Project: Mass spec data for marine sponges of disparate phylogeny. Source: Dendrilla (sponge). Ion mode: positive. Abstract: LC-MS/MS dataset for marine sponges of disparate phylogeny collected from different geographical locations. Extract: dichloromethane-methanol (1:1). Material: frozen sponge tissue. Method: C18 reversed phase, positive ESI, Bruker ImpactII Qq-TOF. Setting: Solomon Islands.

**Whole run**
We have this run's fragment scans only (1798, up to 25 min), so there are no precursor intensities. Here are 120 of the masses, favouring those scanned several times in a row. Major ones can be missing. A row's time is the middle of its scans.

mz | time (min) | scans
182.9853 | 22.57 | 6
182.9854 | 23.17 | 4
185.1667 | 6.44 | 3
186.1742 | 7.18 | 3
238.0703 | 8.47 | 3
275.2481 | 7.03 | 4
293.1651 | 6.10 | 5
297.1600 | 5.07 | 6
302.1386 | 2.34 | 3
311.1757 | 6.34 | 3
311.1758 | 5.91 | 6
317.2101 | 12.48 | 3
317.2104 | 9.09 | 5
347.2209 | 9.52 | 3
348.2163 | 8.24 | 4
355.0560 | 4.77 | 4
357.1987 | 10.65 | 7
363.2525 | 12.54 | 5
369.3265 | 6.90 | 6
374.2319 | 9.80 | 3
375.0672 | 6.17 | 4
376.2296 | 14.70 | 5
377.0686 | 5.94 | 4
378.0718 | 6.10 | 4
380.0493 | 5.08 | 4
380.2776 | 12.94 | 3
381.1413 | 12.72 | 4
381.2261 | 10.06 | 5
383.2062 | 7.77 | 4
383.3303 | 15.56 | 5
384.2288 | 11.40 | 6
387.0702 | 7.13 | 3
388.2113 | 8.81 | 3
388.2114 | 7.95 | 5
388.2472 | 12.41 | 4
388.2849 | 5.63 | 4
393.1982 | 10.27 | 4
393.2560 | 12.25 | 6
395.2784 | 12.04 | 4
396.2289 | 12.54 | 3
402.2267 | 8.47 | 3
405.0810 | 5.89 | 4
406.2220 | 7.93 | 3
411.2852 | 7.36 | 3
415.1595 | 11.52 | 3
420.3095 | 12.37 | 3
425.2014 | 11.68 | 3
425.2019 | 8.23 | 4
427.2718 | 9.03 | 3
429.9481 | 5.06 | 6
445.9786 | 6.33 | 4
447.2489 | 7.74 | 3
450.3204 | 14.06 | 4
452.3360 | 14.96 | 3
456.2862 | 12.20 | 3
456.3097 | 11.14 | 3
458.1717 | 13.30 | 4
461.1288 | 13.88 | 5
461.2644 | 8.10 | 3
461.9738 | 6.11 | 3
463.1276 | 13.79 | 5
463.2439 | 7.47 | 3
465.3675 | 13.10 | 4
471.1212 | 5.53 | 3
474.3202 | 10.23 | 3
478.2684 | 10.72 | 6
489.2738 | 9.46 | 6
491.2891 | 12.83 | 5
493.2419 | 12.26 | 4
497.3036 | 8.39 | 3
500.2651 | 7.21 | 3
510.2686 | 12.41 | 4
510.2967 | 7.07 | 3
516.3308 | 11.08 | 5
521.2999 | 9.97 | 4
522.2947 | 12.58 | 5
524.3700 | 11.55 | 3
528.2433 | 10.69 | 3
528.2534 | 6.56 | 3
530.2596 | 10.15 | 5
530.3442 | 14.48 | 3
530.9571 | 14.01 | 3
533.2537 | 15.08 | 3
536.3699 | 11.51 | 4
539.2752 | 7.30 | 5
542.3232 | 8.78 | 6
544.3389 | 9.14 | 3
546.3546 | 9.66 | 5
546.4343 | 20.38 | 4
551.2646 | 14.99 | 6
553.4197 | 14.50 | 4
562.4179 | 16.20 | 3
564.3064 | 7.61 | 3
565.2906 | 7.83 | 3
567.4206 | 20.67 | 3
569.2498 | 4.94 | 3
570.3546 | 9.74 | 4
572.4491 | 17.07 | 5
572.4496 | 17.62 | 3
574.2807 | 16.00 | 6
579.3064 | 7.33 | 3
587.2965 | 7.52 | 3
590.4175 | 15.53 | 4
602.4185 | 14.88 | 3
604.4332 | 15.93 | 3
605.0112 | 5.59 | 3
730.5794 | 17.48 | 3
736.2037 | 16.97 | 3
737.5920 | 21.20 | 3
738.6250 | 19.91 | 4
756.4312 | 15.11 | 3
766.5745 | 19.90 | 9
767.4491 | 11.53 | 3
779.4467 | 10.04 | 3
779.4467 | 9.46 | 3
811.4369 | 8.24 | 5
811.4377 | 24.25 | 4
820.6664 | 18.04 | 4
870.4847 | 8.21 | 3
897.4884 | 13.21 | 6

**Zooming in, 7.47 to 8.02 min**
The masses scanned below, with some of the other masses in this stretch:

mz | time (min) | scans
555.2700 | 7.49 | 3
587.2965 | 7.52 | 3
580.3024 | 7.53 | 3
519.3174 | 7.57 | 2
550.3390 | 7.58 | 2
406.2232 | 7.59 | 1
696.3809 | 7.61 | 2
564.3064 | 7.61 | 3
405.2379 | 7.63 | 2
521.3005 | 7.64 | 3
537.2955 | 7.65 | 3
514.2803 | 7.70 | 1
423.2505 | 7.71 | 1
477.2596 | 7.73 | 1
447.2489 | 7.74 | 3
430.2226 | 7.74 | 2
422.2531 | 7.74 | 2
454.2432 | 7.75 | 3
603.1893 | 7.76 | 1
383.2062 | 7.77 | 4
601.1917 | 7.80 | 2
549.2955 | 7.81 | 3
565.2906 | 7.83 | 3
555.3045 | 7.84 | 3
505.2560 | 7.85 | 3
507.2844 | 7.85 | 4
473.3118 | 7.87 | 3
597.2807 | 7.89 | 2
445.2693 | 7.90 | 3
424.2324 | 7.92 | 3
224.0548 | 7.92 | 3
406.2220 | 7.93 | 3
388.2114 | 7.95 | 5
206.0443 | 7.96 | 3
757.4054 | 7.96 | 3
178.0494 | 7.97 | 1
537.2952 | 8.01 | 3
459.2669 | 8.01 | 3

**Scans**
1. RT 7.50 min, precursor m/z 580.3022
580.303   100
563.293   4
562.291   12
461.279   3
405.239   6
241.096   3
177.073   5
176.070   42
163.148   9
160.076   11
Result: Ion formula probably C33H38N7O3+.

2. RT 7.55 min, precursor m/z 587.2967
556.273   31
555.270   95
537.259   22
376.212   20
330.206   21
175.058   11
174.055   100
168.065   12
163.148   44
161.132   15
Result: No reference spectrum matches. No confident formula. Losses from the precursor: CH4O to 555.270. Small ions: 163.148 C12H19+, 161.132 C12H17+.

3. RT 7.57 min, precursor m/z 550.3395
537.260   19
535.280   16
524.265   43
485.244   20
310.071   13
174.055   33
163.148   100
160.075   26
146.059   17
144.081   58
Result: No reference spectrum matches. No confident formula. Small ions: 163.148 C12H19+, 144.081 C10H10N+.

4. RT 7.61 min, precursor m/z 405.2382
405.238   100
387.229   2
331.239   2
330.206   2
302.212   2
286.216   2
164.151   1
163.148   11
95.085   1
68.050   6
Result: Ion C22H33N2O5+, likely [M+H]+ of C22H32N2O5; structure open.

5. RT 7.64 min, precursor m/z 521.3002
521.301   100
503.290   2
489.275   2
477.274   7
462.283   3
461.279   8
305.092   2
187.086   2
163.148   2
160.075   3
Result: Assigned ions: 477.274 C29H37N2O4+, 461.279 C29H37N2O3+, 160.075 C10H10NO+. Formula only (level 4): C31H40N2O5, [M+H]+.

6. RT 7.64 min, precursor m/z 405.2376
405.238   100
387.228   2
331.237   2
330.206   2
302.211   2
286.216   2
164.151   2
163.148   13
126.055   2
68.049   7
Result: Ion C22H33N2O5+, likely [M+H]+ of C22H32N2O5; structure open.

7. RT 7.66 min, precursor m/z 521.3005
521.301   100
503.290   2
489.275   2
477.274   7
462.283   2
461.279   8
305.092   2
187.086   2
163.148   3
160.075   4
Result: Assigned product ions: 477.274 C29H37N2O4+, 461.279 C29H37N2O3+, 305.092 C18H13N2O3+, 187.086 C11H11N2O+, 163.148 C12H19+, 160.075 C10H10NO+. C31H41N2O5+ fits the precursor's mass; [M+H]+ of C31H40N2O5. Structure not assigned.

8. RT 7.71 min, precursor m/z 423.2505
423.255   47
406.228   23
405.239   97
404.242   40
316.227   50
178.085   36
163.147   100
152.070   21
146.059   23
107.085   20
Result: The ion is C25H36NaO4+. This ion alone may not settle the call.

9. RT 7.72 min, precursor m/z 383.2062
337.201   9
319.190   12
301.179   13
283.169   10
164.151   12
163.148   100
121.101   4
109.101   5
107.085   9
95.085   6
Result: Assigned product ions: 337.201 C19H29O5+, 319.190 C19H27O4+, 301.179 C19H25O3+, 283.169 C19H23O2+, 163.148 C12H19+, 107.085 C8H11+. Ion C20H31O7+, likely [M+H]+ of C20H30O7; structure open.

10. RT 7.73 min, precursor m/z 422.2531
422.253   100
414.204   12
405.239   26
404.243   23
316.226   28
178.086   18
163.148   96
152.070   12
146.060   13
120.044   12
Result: Assigned ions: 404.243 C23H34NO5+, 316.226 C20H30NO2+, 178.086 C10H12NO2+, 163.148 C12H19+, 152.070 C8H10NO2+, 146.060 C9H8NO+. Ion formula probably C23H36NO6+.

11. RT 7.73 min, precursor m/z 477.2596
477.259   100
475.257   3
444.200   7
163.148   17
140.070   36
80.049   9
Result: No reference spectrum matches. Formula candidates: C25H37N2O7+, score 0.09. Small ions: 163.148 C12H19+, 140.070 C7H10NO2+, 80.049 C5H6N+.

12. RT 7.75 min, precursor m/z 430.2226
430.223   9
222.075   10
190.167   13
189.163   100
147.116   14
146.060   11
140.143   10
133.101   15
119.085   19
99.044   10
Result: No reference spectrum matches. Formula candidates: C24H32NO6+, score 0.55. Small ions: 147.116 C11H15+, 140.143 C9H18N+, 133.101 C10H13+, 119.085 C9H11+, 99.044 C5H7O2+.

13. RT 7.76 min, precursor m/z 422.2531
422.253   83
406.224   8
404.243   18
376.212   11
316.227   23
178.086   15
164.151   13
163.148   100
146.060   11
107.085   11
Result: Fragment formulas: 404.243 C23H34NO5+, 316.227 C20H30NO2+, 163.148 C12H19+. Ion formula probably C23H36NO6+.

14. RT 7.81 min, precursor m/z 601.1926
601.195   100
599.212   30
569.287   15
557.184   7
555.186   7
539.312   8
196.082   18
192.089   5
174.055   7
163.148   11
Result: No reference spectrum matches. No confident formula. Losses from the precursor: CH2O2 to 555.186. Small ions: 163.148 C12H19+.

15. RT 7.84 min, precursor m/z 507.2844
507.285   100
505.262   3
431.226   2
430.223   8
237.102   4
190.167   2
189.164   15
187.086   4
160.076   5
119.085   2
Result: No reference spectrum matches. Formula candidates: C30H39N2O5+, score 0.90. Top candidate: [M+H]+ of C30H38N2O5. Small ions: 119.085 C9H11+.

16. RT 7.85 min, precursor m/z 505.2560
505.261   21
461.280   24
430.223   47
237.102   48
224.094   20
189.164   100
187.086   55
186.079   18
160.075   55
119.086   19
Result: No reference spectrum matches. No confident formula. Losses from the precursor: C2H5NO2 to 430.223. Small ions: 119.086 C9H11+.

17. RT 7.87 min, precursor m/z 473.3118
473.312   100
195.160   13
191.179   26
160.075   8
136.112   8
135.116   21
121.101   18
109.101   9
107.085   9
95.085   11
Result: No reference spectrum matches. Formula candidates: C26H41N4O4+, score 0.14. Small ions: 135.116 C10H15+, 121.101 C9H13+, 109.101 C8H13+, 107.085 C8H11+, 95.085 C7H11+.

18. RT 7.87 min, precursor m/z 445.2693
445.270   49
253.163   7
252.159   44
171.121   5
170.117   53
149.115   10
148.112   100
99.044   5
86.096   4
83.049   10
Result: Ion formula probably C25H37N2O5+.

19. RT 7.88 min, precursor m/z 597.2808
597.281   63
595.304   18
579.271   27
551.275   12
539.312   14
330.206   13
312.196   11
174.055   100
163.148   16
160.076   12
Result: Peaks explained: 579.271 C33H35N6O4+, 551.275 C32H35N6O3+, 330.206 C20H28NO3+, 174.055 C10H8NO2+, 163.148 C12H19+, 160.076 C10H10NO+. Ion formula probably C33H37N6O5+.

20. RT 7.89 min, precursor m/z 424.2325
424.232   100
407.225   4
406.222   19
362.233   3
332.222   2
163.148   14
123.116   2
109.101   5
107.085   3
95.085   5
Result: Peaks explained: 406.222 C22H32NO6+, 163.148 C12H19+, 95.085 C7H11+. Ion formula probably C22H34NO7+.

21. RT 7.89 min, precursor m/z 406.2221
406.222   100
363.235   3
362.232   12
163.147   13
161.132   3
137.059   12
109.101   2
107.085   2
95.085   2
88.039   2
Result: Ion formula probably C22H32NO6+.

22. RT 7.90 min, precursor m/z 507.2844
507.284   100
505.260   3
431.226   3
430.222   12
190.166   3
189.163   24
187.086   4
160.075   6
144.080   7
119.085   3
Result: Fragments: 189.163 C14H21+, 144.080 C10H10N+. Ion C30H39N2O5+; neutral C30H38N2O5, RDBE 13; structure open.

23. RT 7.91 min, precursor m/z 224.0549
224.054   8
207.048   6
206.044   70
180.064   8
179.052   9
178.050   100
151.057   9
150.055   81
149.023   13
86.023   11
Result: Fragment formulas: 206.044 C10H8NO4+, 180.064 C9H10NO3+, 178.050 C9H8NO3+, 150.055 C8H8NO2+, 149.023 C8H5O3+, 86.023 C3H4NO2+. The ion is C10H10NO5+.

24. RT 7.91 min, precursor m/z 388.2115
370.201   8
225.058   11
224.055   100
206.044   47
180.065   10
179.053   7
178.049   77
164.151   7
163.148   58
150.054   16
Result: The ion is C22H30NO5+.

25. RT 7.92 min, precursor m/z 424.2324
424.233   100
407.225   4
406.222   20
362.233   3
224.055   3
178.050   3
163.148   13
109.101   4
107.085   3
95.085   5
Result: Ion formula probably C22H34NO7+.

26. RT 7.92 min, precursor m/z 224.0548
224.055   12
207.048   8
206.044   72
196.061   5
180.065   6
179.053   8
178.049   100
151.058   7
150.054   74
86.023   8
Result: Fragment formulas: 178.049 C9H8NO3+, 150.054 C8H8NO2+. The ion is C10H10NO5+.

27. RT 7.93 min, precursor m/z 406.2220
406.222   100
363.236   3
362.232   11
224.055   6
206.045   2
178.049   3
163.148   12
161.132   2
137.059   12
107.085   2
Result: Ion formula probably C22H32NO6+.

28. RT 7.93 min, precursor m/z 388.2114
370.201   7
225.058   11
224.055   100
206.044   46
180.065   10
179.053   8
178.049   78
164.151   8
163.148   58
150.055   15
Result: Fragment formulas: 224.055 C10H10NO5+, 206.044 C10H8NO4+, 178.049 C9H8NO3+, 163.148 C12H19+. The ion is C22H30NO5+.

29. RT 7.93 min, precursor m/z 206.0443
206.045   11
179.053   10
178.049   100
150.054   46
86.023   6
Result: The ion is C10H8NO4+. Likely class: Quinolines and derivatives.

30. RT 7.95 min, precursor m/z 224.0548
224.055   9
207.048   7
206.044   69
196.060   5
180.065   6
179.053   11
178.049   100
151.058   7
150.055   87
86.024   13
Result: Fragments: 206.044 C10H8NO4+, 178.049 C9H8NO3+, 150.055 C8H8NO2+. The ion is C10H10NO5+.

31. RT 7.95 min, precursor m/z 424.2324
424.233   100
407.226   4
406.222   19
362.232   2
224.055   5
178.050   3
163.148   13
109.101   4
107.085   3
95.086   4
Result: Ion formula probably C22H34NO7+.

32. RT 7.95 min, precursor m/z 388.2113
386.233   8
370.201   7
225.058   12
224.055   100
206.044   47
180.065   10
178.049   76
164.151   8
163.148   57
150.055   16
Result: The ion is C22H30NO5+.

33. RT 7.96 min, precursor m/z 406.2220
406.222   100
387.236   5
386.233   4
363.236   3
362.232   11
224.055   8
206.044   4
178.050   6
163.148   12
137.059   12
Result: Fragments: 362.232 C21H32NO4+, 163.148 C12H19+, 137.059 C8H9O2+. Ion C22H32NO6+, likely [M+H]+ of C22H31NO6; structure open.

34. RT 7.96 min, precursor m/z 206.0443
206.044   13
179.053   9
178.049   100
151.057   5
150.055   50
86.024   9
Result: The ion is C10H8NO4+. Likely class: Quinolines and derivatives.

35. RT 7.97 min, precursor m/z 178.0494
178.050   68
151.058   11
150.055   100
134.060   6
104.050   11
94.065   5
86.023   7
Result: The ion is C9H8NO3+.

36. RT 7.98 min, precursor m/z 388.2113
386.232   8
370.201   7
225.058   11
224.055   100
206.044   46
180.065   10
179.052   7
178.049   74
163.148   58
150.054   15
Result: Appears at about the same time as scan 33, and together they fit one molecule, C22H31NO6, as [M+H]+ there and [M+H-H2O]+ here. So this ion is probably C22H30NO5+.

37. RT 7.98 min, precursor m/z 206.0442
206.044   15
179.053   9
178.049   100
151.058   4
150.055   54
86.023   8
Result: The ion is C10H8NO4+. Likely class: Quinolines and derivatives.

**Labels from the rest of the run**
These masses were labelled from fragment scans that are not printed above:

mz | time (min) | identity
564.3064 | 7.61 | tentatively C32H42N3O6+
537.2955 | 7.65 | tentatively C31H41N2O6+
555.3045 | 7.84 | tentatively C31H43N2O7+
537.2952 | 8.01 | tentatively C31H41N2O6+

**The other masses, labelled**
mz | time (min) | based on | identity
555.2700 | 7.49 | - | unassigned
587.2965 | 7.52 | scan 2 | unassigned
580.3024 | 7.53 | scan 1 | tentatively C33H38N7O3+
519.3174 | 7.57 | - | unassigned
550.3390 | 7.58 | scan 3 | unassigned
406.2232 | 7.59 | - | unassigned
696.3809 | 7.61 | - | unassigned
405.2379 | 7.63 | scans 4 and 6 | probably C22H32N2O5 [M+H]+
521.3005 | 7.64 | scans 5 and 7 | probably C31H40N2O5 [M+H]+
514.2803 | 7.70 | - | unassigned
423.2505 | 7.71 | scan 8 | probably C25H36NaO4+
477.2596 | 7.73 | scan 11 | unassigned
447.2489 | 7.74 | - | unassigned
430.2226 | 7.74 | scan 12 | unassigned
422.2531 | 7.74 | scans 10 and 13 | tentatively C23H36NO6+
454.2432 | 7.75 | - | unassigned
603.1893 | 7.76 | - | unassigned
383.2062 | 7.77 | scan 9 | probably C20H30O7 [M+H]+
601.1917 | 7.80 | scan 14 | unassigned
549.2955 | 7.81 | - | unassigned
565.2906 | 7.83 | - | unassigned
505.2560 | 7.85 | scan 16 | unassigned
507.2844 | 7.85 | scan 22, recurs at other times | C30H39N2O5+ (perhaps background, or a peak's tail)
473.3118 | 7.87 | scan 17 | unassigned
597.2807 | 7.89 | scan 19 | tentatively C33H37N6O5+
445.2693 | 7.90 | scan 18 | tentatively C25H37N2O5+
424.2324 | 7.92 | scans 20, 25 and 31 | tentatively C22H34NO7+
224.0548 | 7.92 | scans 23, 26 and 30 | C10H10NO5+
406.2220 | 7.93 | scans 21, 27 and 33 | probably C22H31NO6 [M+H]+
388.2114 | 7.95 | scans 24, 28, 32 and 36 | C22H30NO5+
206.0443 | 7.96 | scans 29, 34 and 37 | C10H8NO4+
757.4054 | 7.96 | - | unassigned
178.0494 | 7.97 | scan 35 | C9H8NO3+
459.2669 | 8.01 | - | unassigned